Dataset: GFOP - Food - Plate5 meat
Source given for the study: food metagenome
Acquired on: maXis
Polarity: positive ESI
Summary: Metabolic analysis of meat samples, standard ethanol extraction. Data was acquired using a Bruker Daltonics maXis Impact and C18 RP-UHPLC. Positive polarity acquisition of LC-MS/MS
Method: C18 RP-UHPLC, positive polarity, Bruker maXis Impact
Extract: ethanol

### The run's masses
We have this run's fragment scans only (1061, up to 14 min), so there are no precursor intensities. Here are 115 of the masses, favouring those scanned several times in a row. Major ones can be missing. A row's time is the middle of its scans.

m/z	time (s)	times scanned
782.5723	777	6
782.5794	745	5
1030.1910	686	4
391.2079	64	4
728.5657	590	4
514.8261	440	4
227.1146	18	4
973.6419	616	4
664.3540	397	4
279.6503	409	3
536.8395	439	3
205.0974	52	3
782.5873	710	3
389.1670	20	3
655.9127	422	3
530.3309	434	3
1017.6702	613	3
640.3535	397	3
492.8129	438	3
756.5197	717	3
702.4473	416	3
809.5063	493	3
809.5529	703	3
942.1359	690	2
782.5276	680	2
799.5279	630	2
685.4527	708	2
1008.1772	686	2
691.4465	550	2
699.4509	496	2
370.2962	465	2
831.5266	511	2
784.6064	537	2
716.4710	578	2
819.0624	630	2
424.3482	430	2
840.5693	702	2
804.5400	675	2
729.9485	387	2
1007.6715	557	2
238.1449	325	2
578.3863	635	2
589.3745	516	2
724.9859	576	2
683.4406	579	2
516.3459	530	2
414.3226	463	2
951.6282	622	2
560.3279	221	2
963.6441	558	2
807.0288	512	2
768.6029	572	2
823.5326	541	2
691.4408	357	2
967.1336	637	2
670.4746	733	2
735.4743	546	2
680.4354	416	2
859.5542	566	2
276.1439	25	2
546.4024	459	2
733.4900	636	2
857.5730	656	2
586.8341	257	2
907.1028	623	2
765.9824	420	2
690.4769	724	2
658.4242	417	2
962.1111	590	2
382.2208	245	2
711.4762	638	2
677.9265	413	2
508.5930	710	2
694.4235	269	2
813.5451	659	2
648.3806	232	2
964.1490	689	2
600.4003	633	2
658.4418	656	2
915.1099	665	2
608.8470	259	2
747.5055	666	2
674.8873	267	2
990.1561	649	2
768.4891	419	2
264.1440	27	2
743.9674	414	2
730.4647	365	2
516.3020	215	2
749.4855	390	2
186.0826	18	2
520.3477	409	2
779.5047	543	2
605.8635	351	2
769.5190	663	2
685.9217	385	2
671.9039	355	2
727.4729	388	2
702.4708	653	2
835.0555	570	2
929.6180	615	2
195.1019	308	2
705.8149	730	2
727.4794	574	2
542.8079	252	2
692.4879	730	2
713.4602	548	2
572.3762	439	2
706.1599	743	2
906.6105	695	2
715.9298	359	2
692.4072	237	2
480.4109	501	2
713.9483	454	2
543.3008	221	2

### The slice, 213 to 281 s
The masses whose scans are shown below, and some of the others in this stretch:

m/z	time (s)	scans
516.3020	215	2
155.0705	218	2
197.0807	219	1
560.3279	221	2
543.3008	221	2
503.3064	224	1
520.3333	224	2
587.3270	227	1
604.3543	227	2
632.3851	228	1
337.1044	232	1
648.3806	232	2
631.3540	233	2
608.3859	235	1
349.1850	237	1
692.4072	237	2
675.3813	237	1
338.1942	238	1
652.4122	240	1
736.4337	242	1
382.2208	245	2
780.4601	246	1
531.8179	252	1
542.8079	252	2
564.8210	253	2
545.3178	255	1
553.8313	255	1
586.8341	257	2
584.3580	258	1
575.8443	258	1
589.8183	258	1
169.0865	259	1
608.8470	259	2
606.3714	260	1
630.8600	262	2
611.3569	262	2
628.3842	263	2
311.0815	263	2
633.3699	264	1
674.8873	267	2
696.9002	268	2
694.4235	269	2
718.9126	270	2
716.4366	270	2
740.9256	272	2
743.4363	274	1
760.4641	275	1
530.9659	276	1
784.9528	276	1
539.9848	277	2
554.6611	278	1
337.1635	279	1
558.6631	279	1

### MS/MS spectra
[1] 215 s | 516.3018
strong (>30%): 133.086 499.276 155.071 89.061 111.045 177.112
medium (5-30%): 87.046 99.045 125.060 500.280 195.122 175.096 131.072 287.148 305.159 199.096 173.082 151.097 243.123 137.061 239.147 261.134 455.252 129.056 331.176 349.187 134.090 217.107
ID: C22H46NO12+; most likely C22H42O12 as [M+NH4]+. No structure assigned. (p = 0.92).
Peak formulas, by exact mass: 499.276 C22H43O12+ (NH3 lost); 455.252 C20H39O11+ (C2H7NO lost); 261.134 C12H21O6+; 243.123 C12H19O5+; 239.147 C17H19O+; 217.107 C10H17O5+; 199.096 C10H15O4+; 195.122 C8H19O5+; 177.112 C8H17O4+; 175.096 C8H15O4+; 173.082 C8H13O4+; 155.071 C8H11O3+; 151.097 C6H15O4+; 137.061 C8H9O2+; 131.072 C6H11O3+; 129.056 C6H9O3+; 125.060 C7H9O2+; 111.045 C6H7O2+; 99.045 C5H7O2+; 89.061 C4H9O2+; 87.046 C4H7O2+
Ranked candidates for C22H42O12 [M+NH4]+: OCCOCCOCCOCCOC1COC2C(OCCOCCOCCOCCO)COC12, p=0.35; O=C(CCCCC(=O)OCCOCCOCCOCCO)OCCOCCOCCOCCO, p=0.16; something else, p=0.49

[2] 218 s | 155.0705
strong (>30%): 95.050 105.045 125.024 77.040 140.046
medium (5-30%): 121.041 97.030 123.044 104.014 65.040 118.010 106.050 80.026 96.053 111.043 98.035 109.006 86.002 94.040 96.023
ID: C8H11O3+; most likely C8H10O3 as [M+H]+. No structure assigned. (p = 0.91). Class: Phenols.
Peak formulas, by exact mass: 125.024 C6H5O3+ (C2H6 lost); 123.044 C7H7O2+ (CH4O lost); 111.043 C6H7O2+ (C2H4O lost); 97.030 C5H5O2+ (C3H6O lost); 95.050 C6H7O+ (C2H4O2 lost); 77.040 C6H5+ (C2H6O3 lost); 65.040 C5H5+ (C3H6O3 lost)
Ranked candidates for C8H10O3 [M+H]+: Syringol, COc1cccc(OC)c1O, p=0.28; 3,4-dimethoxycyclohexa-2,5-dien-1-one, COC1=CC(=O)C=CC1OC, p=0.05; 2,5-Dimethoxyphenol, COc1ccc(OC)c(O)c1, p=0.05; something else, p=0.62

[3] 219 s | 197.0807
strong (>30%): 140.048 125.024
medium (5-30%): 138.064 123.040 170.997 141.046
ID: [M+H]+ of C10H12O4; a weak lead is 3',5'-Dimethoxy-4'-hydroxyacetophenone, COc1cc(C(C)=O)cc(OC)c1O or something close to it. (p = 0.66).
Peak formulas, by exact mass: 125.024 C6H5O3+ (C4H8O lost)
Ranked candidates for C10H12O4 [M+H]+: 3',5'-Dimethoxy-4'-hydroxyacetophenone, COc1cc(C(C)=O)cc(OC)c1O, p=0.48; something else, p=0.52

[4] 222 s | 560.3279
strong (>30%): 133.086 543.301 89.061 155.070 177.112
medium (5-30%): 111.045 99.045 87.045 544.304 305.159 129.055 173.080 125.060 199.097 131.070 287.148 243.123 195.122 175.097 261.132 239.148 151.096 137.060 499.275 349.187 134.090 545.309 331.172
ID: C24H50NO13+; most likely C24H46O13 as [M+NH4]+. No structure assigned. (p = 0.98).
Peak formulas, by exact mass: 543.301 C24H47O13+ (NH3 lost); 499.275 C22H43O12+ (C2H7NO lost); 305.159 C14H25O7+; 287.148 C14H23O6+; 261.132 C12H21O6+; 243.123 C12H19O5+; 239.148 C10H23O6+; 199.097 C10H15O4+; 195.122 C8H19O5+; 177.112 C8H17O4+; 175.097 C8H15O4+; 173.080 C8H13O4+; 155.070 C8H11O3+; 151.096 C6H15O4+; 137.060 C8H9O2+; 131.070 C6H11O3+; 129.055 C6H9O3+; 125.060 C7H9O2+; 111.045 C6H7O2+; 99.045 C5H7O2+; 89.061 C4H9O2+; 87.045 C4H7O2+

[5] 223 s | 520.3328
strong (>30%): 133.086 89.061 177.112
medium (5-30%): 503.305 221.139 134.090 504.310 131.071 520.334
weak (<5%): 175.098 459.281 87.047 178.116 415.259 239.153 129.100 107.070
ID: [M+NH4]+ of undecaethylene glycol (C22H46O12); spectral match. OCCOCCOCCOCCOCCOCCOCCOCCOCCOCCOCCO No standard was run, so an isomer is possible. Class: Organic oxygen compounds > Organooxygen compounds.
Peak formulas, by exact mass: 520.334 precursor; 503.305 C22H47O12+ (NH3 lost); 221.139 C10H21O5+; 177.112 C8H17O4+; 175.098 C8H15O4+; 131.071 C6H11O3+; 89.061 C4H9O2+

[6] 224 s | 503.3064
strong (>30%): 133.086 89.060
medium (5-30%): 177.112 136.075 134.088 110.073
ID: Comes out with scan 5, and the two masses fit one molecule, C22H46O12, as [M+NH4]+ there and [M+H]+ here. [M+H]+ of C22H46O12, probably undecaethylene glycol, OCCOCCOCCOCCOCCOCCOCCOCCOCCOCCOCCO. (p = 0.85). Class: Organooxygen compounds.
Peak formulas, by exact mass: 177.112 C8H17O4+; 89.060 C4H9O2+
Ranked candidates for C22H46O12 [M+H]+: undecaethylene glycol, OCCOCCOCCOCCOCCOCCOCCOCCOCCOCCOCCO, p=0.85; something else, p=0.15

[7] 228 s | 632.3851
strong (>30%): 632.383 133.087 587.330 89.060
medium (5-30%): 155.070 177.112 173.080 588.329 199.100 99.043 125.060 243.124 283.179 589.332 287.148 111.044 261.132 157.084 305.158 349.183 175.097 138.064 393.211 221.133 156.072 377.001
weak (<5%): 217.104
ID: Tentative composition C28H58NO14+. This ion alone may not settle the call. (p = 0.60).
Peak formulas, by exact mass: 632.383 precursor; 588.329 C25H50NO14+ (C3H8 lost); 587.330 C26H51O14+ (C2H7N lost); 287.148 C14H23O6+; 283.179 C12H27O7+; 261.132 C12H21O6+; 243.124 C12H19O5+; 221.133 C17H17+; 217.104 C17H13+; 177.112 C8H17O4+; 175.097 C8H15O4+; 173.080 C8H13O4+; 155.070 C8H11O3+; 125.060 C7H9O2+; 111.044 C6H7O2+; 99.043 C5H7O2+; 89.060 C4H9O2+

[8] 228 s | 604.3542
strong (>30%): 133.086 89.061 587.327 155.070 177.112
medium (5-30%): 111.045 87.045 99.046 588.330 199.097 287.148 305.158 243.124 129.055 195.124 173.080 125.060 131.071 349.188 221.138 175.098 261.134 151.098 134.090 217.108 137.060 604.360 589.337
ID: C26H54NO14+; most likely C26H50O14 as [M+NH4]+. No structure assigned. (p = 0.95).
Peak formulas, by exact mass: 604.360 precursor; 587.327 C26H51O14+ (NH3 lost); 287.148 C14H23O6+; 261.134 C12H21O6+; 243.124 C12H19O5+; 221.138 C10H21O5+; 217.108 C10H17O5+; 199.097 C10H15O4+; 195.124 C8H19O5+; 177.112 C8H17O4+; 175.098 C8H15O4+; 173.080 C8H13O4+; 155.070 C8H11O3+; 151.098 C6H15O4+; 137.060 C8H9O2+; 131.071 C6H11O3+; 129.055 C6H9O3+; 125.060 C7H9O2+; 111.045 C6H7O2+; 99.046 C5H7O2+; 89.061 C4H9O2+; 87.045 C4H7O2+

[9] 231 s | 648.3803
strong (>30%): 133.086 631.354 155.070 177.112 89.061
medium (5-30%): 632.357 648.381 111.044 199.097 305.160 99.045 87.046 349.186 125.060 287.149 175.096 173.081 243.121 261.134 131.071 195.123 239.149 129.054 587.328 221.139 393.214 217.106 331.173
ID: Composition C28H58NO15+; not identified further. (p = 0.96).
Peak formulas, by exact mass: 648.381 precursor; 631.354 C28H55O15+ (NH3 lost); 587.328 C26H51O14+ (C2H7NO lost); 349.186 C16H29O8+; 305.160 C14H25O7+; 287.149 C14H23O6+; 261.134 C12H21O6+; 243.121 C12H19O5+; 239.149 C10H23O6+; 221.139 C10H21O5+; 217.106 C10H17O5+; 199.097 C10H15O4+; 195.123 C8H19O5+; 177.112 C8H17O4+; 175.096 C8H15O4+; 173.081 C8H13O4+; 155.070 C8H11O3+; 131.071 C6H11O3+; 129.054 C6H9O3+; 125.060 C7H9O2+; 111.044 C6H7O2+; 99.045 C5H7O2+; 89.061 C4H9O2+; 87.046 C4H7O2+

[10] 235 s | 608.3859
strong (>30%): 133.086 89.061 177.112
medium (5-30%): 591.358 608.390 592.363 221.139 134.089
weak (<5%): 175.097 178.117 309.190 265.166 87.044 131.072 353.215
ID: C26H54O14, [M+NH4]+: HO-PEG13-OH or an isomer (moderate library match). OCCOCCOCCOCCOCCOCCOCCOCCOCCOCCOCCOCCOCCO.
Peak formulas, by exact mass: 608.390 precursor; 309.190 C14H29O7+; 265.166 C12H25O6+; 221.139 C10H21O5+; 177.112 C8H17O4+; 89.061 C4H9O2+; 87.044 C4H7O2+

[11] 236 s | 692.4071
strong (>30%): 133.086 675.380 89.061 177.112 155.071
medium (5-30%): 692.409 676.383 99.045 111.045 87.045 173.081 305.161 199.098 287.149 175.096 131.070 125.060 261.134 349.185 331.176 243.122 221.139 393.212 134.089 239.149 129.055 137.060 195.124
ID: Composition C30H62NO16+; not identified further. (p = 0.95).
Peak formulas, by exact mass: 692.409 precursor; 675.380 C30H59O16+ (NH3 lost); 331.176 C16H27O7+; 305.161 C14H25O7+; 287.149 C14H23O6+; 261.134 C12H21O6+; 243.122 C12H19O5+; 239.149 C10H23O6+; 221.139 C10H21O5+; 199.098 C10H15O4+; 195.124 C8H19O5+; 177.112 C8H17O4+; 175.096 C8H15O4+; 173.081 C8H13O4+; 155.071 C8H11O3+; 137.060 C8H9O2+; 131.070 C6H11O3+; 129.055 C6H9O3+; 125.060 C7H9O2+; 111.045 C6H7O2+; 99.045 C5H7O2+; 89.061 C4H9O2+; 87.045 C4H7O2+

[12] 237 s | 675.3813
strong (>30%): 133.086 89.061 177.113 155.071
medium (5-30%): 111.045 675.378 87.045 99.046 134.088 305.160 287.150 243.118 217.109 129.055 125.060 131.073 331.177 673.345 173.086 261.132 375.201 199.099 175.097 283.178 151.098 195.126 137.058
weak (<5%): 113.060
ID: Composition C30H59O16+; not identified further. This ion alone may not settle the call. (p = 0.90).
Peak formulas, by exact mass: 675.378 precursor; 331.177 C16H27O7+; 305.160 C14H25O7+; 287.150 C14H23O6+; 283.178 C12H27O7+; 261.132 C12H21O6+; 243.118 C19H15+; 217.109 C10H17O5+; 199.099 C10H15O4+; 195.126 C8H19O5+; 177.113 C8H17O4+; 175.097 C8H15O4+; 155.071 C8H11O3+; 151.098 C6H15O4+; 129.055 C6H9O3+; 125.060 C7H9O2+; 113.060 C6H9O2+; 111.045 C6H7O2+; 99.046 C5H7O2+; 89.061 C4H9O2+; 87.045 C4H7O2+

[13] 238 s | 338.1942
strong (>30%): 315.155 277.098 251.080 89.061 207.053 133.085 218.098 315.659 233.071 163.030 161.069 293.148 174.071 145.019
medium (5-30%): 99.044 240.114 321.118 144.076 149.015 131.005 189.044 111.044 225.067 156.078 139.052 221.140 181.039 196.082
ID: Low-mass fragments fit 89.061 C4H9O2+. Possible markers: 89.061 (polyethylene glycol unit).

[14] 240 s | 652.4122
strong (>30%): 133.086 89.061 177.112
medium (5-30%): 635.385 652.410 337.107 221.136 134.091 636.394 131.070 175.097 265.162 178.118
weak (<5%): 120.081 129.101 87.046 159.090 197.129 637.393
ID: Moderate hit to HO-PEG14-OH, OCCOCCOCCOCCOCCOCCOCCOCCOCCOCCOCCOCCOCCOCCO; C28H58O15 as [M+NH4]+. The formula is firmer than the structure.
Peak formulas, by exact mass: 652.410 precursor; 635.385 C28H59O15+ (NH3 lost); 221.136 C17H17+; 177.112 C8H17O4+; 175.097 C8H15O4+; 131.070 C6H11O3+; 89.061 C4H9O2+; 87.046 C4H7O2+

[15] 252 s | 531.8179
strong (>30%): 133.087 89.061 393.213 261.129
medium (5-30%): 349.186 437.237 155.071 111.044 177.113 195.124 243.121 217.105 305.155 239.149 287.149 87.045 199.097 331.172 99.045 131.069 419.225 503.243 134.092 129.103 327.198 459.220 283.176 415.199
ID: Low-mass fragments fit 89.061 C4H9O2+, 87.045 C4H7O2+. Possible markers: 89.061 (polyethylene glycol unit).

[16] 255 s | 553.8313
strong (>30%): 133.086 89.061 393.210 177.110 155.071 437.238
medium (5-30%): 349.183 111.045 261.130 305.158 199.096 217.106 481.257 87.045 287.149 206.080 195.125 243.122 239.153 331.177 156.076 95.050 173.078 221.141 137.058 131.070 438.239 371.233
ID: Low-mass fragments fit 89.061 C4H9O2+, 87.045 C4H7O2+. Possible markers: 89.061 (polyethylene glycol unit).

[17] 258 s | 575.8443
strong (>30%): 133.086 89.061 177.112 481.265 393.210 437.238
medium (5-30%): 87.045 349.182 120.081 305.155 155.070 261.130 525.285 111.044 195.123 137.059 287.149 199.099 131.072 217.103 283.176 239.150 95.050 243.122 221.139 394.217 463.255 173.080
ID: Low-mass fragments fit 89.061 C4H9O2+, 87.045 C4H7O2+. Possible markers: 89.061 (polyethylene glycol unit).

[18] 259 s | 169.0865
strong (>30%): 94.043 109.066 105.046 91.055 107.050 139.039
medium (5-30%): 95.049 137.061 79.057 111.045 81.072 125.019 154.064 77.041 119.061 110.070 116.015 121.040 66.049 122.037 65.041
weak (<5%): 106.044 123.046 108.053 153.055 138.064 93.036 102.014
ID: C9H13O3+; most likely C9H12O3 as [M+H]+. No structure assigned. (p = 0.99).
Peak formulas, by exact mass: 139.039 C7H7O3+ (C2H6 lost); 137.061 C8H9O2+ (CH4O lost); 123.046 C7H7O2+ (C2H6O lost); 111.045 C6H7O2+ (C3H6O lost); 109.066 C7H9O+ (C2H4O2 lost); 107.050 C7H7O+ (C2H6O2 lost); 95.049 C6H7O+ (C3H6O2 lost); 91.055 C7H7+ (C2H6O3 lost); 81.072 C6H9+ (C3H4O3 lost); 77.041 C6H5+ (C3H8O3 lost)
Ranked candidates for C9H12O3 [M+H]+: 2,6-Dimethoxy-4-methylphenol, COc1cc(C)cc(OC)c1O, p=0.09; 2,3-dimethoxy-5-methylphenol, COc1cc(C)cc(O)c1OC, p=0.04; something else, p=0.87

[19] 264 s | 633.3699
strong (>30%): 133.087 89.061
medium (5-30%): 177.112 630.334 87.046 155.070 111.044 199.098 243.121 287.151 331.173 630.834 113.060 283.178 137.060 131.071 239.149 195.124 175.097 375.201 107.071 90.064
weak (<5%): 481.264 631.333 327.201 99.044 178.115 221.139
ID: Low-mass fragments fit 89.061 C4H9O2+, 87.046 C4H7O2+. Possible markers: 89.061 (polyethylene glycol unit).

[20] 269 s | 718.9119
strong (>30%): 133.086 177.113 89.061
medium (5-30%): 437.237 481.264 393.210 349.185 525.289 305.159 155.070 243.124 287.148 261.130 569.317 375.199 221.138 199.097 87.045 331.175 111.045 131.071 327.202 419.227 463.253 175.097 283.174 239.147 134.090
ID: Low-mass fragments fit 89.061 C4H9O2+, 87.045 C4H7O2+. Possible markers: 89.061 (polyethylene glycol unit).

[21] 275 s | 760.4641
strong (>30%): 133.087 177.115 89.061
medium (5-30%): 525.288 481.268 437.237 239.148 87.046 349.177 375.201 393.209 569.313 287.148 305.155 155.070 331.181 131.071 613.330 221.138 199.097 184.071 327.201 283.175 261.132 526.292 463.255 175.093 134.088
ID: Low-mass fragments fit 89.061 C4H9O2+, 87.046 C4H7O2+. Possible markers: 89.061 (polyethylene glycol unit).

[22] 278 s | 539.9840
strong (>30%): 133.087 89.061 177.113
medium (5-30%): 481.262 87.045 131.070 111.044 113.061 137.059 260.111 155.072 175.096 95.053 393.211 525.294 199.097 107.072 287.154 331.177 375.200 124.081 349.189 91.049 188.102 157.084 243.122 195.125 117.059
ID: Low-mass fragments fit 89.061 C4H9O2+, 87.045 C4H7O2+. Possible markers: 89.061 (polyethylene glycol unit).

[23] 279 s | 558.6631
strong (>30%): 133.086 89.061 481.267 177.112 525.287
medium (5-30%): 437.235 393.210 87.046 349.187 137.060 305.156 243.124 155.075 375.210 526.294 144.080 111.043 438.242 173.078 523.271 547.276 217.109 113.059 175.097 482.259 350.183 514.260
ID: Low-mass fragments fit 89.061 C4H9O2+, 87.046 C4H7O2+. Possible markers: 89.061 (polyethylene glycol unit).

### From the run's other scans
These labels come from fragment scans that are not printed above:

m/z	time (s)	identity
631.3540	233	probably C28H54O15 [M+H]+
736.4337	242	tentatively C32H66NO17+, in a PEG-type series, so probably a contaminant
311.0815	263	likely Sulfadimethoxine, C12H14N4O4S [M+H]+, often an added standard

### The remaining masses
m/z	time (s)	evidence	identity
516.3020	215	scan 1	probably C22H42O12 [M+NH4]+, in a PEG-type series, so probably a contaminant
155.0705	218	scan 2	probably C8H10O3 [M+H]+
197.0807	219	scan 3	tentatively 3',5'-Dimethoxy-4'-hydroxyacetophenone or an isomer, C10H12O4 [M+H]+
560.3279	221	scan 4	probably C24H46O13 [M+NH4]+, in a PEG-type series, so probably a contaminant
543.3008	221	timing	probably [M+H]+ of the molecule that gives 560.3279 (C24H46O13), in a PEG-type series, so probably a contaminant
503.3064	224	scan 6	likely undecaethylene glycol, C22H46O12 [M+H]+, usually a lab contaminant
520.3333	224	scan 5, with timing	probably [M+NH4]+ of the molecule that gives 503.3064 (likely undecaethylene glycol), usually a lab contaminant
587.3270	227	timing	probably [M+H]+ of the molecule that gives 604.3543 (C26H50O14), in a PEG-type series, so probably a contaminant
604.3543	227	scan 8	probably C26H50O14 [M+NH4]+, in a PEG-type series, so probably a contaminant
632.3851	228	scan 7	tentatively C28H58NO14+
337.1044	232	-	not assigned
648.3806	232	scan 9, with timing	probably [M+NH4]+ of the molecule that gives 631.3540 (C28H54O15)
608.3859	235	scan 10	tentatively HO-PEG13-OH or an isomer, C26H54O14 [M+NH4]+, usually a lab contaminant
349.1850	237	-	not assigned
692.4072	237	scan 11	C30H62NO16+, in a PEG-type series, so probably a contaminant
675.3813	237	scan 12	probably C30H59O16+
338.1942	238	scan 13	not assigned
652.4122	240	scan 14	tentatively HO-PEG14-OH or an isomer, C28H58O15 [M+NH4]+, usually a lab contaminant
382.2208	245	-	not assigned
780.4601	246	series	probably a PEG-type polymer or detergent, one of a series with steps of C2H4O
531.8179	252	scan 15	not assigned
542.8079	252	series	probably a PEG-type polymer or detergent, one of a series with steps of C2H4O
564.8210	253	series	probably a PEG-type polymer or detergent, one of a series with steps of C2H4O
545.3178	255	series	probably a PEG-type polymer or detergent, one of a series with steps of C2H4O
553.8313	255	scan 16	not assigned
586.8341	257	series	probably a PEG-type polymer or detergent, one of a series with steps of C2H4O
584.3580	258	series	probably a PEG-type polymer or detergent, one of a series with steps of C2H4O
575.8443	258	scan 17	not assigned
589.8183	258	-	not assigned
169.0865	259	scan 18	probably C9H12O3 [M+H]+
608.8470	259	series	probably a PEG-type polymer or detergent, one of a series with steps of C2H4O
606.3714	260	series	probably a PEG-type polymer or detergent, one of a series with steps of C2H4O
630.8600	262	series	probably a PEG-type polymer or detergent, one of a series with steps of C2H4O
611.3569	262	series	probably a PEG-type polymer or detergent, one of a series with steps of C2H4O
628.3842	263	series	probably a PEG-type polymer or detergent, one of a series with steps of C2H4O
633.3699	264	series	probably a PEG-type polymer or detergent, one of a series with steps of C2H4O
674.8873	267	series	probably a PEG-type polymer or detergent, one of a series with steps of C2H4O
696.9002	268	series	probably a PEG-type polymer or detergent, one of a series with steps of C2H4O
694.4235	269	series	probably a PEG-type polymer or detergent, one of a series with steps of C2H4O
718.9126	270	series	probably a PEG-type polymer or detergent, one of a series with steps of C2H4O
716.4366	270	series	probably a PEG-type polymer or detergent, one of a series with steps of C2H4O
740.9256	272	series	probably a PEG-type polymer or detergent, one of a series with steps of C2H4O
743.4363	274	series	probably a PEG-type polymer or detergent, one of a series with steps of C2H4O
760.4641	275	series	probably a PEG-type polymer or detergent, one of a series with steps of C2H4O
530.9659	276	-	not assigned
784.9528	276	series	probably a PEG-type polymer or detergent, one of a series with steps of C2H4O
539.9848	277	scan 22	not assigned
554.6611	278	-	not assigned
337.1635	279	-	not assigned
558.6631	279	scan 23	not assigned

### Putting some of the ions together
- At 221 s, 2 masses probably come from one molecule, C24H46O13, in a PEG-type series, so probably a contaminant: 560.3279 [M+NH4]+ and 543.3008 [M+H]+.
- At 224 s, 2 masses probably come from one molecule, likely undecaethylene glycol (C22H46O12), usually a lab contaminant: 503.3064 [M+H]+ and 520.3333 [M+NH4]+.
- At 227 s, 2 masses probably come from one molecule, C26H50O14, in a PEG-type series, so probably a contaminant: 604.3543 [M+NH4]+ and 587.3270 [M+H]+.
- At 233 s, 2 masses probably come from one molecule, C28H54O15: 631.3540 [M+H]+ and 648.3806 [M+NH4]+.